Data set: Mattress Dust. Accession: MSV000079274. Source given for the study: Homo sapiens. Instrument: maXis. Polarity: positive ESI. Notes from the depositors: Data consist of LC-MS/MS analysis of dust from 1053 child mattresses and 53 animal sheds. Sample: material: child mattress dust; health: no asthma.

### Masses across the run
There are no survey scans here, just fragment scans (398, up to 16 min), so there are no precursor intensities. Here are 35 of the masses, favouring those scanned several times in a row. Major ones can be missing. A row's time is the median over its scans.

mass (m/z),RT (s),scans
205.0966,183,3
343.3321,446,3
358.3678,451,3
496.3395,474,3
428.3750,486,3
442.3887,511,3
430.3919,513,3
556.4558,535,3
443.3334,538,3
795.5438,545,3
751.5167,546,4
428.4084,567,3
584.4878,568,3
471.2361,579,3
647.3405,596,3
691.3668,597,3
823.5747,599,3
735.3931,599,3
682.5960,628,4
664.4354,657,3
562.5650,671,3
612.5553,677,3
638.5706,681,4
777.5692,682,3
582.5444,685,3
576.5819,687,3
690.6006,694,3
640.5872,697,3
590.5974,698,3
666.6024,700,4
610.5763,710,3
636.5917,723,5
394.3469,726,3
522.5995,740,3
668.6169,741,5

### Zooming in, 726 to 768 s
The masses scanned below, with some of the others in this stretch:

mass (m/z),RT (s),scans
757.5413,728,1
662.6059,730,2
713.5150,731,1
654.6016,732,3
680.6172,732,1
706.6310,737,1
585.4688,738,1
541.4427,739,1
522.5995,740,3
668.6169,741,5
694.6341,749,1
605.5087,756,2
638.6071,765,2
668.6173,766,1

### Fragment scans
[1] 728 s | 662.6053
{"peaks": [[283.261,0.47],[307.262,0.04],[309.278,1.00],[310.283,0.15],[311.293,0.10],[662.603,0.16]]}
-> Tentatively dimethyl-bis[2-[(Z)-octadec-9-enoyl]oxyethyl]azanium, CCCCCCCCC=CCCCCCCCC(=O)OCC[N+](C)(C)CCOC(=O)CCCCCCCC=CCCCCCCCC or a related isomer (C42H80NO4, [M]+). A better scan would help confirm this.
Annotated peaks: 283.261: C18H35O2+; 307.262: C20H35O2+; 309.278: C20H37O2+; 311.293: C20H39O2+; 662.603: C42H80NO4+ (precursor)

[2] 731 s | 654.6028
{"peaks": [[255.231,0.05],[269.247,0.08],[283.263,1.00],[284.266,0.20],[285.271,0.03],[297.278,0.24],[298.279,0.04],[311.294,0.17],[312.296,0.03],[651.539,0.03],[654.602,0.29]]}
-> Tentative composition C40H80NO5+.
Annotated peaks: 255.231: C16H31O2+; 269.247: C17H33O2+; 283.263: C18H35O2+; 297.278: C19H37O2+; 311.294: C20H39O2+; 654.602: C40H80NO5+ (precursor)

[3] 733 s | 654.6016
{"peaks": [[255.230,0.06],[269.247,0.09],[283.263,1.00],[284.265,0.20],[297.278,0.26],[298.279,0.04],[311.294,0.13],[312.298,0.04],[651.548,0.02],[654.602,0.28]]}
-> Tentative composition C40H80NO5+.
Annotated peaks: 255.230: C16H31O2+; 269.247: C17H33O2+; 283.263: C18H35O2+; 297.278: C19H37O2+; 311.294: C20H39O2+; 654.602: C40H80NO5+ (precursor)

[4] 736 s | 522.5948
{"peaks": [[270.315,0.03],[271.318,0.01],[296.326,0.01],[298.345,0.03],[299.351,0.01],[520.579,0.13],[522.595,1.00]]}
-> Ion formula C36H76N+; adduct and structure open.

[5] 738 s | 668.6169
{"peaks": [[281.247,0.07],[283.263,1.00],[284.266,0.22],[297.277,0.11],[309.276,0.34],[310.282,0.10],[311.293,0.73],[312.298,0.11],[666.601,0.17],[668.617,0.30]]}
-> Tentative composition C41H82NO5+.
Annotated peaks: 281.247: C18H33O2+; 283.263: C18H35O2+; 297.277: C19H37O2+; 309.276: C20H37O2+; 311.293: C20H39O2+; 668.617: C41H82NO5+ (precursor)

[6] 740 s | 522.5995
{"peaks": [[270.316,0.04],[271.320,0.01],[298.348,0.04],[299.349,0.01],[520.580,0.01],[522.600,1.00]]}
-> Ion formula C36H76N+; adduct and structure open.
Annotated peaks: 270.316: C18H40N+; 298.348: C20H44N+; 522.600: C36H76N+ (precursor)

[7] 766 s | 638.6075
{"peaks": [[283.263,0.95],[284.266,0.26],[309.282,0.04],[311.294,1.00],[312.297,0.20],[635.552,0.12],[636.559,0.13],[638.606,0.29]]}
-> Tentative composition C40H80NO4+.
Annotated peaks: 283.263: C18H35O2+; 311.294: C20H39O2+; 638.606: C40H80NO4+ (precursor)

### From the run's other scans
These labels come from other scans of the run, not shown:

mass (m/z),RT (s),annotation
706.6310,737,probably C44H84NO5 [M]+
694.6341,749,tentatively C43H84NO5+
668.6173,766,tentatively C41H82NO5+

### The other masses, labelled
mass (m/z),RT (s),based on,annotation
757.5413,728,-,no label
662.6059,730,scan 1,"tentatively dimethyl-bis[2-[(Z)-octadec-9-enoyl]oxyethyl]azanium or an isomer, C42H80NO4 [M]+, usually a lab contaminant"
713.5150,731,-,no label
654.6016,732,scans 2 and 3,tentatively C40H80NO5+
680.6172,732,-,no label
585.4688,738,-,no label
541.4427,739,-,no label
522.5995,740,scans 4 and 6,probably C36H76N+
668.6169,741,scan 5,tentatively C41H82NO5+
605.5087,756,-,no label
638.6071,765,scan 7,tentatively C40H80NO4+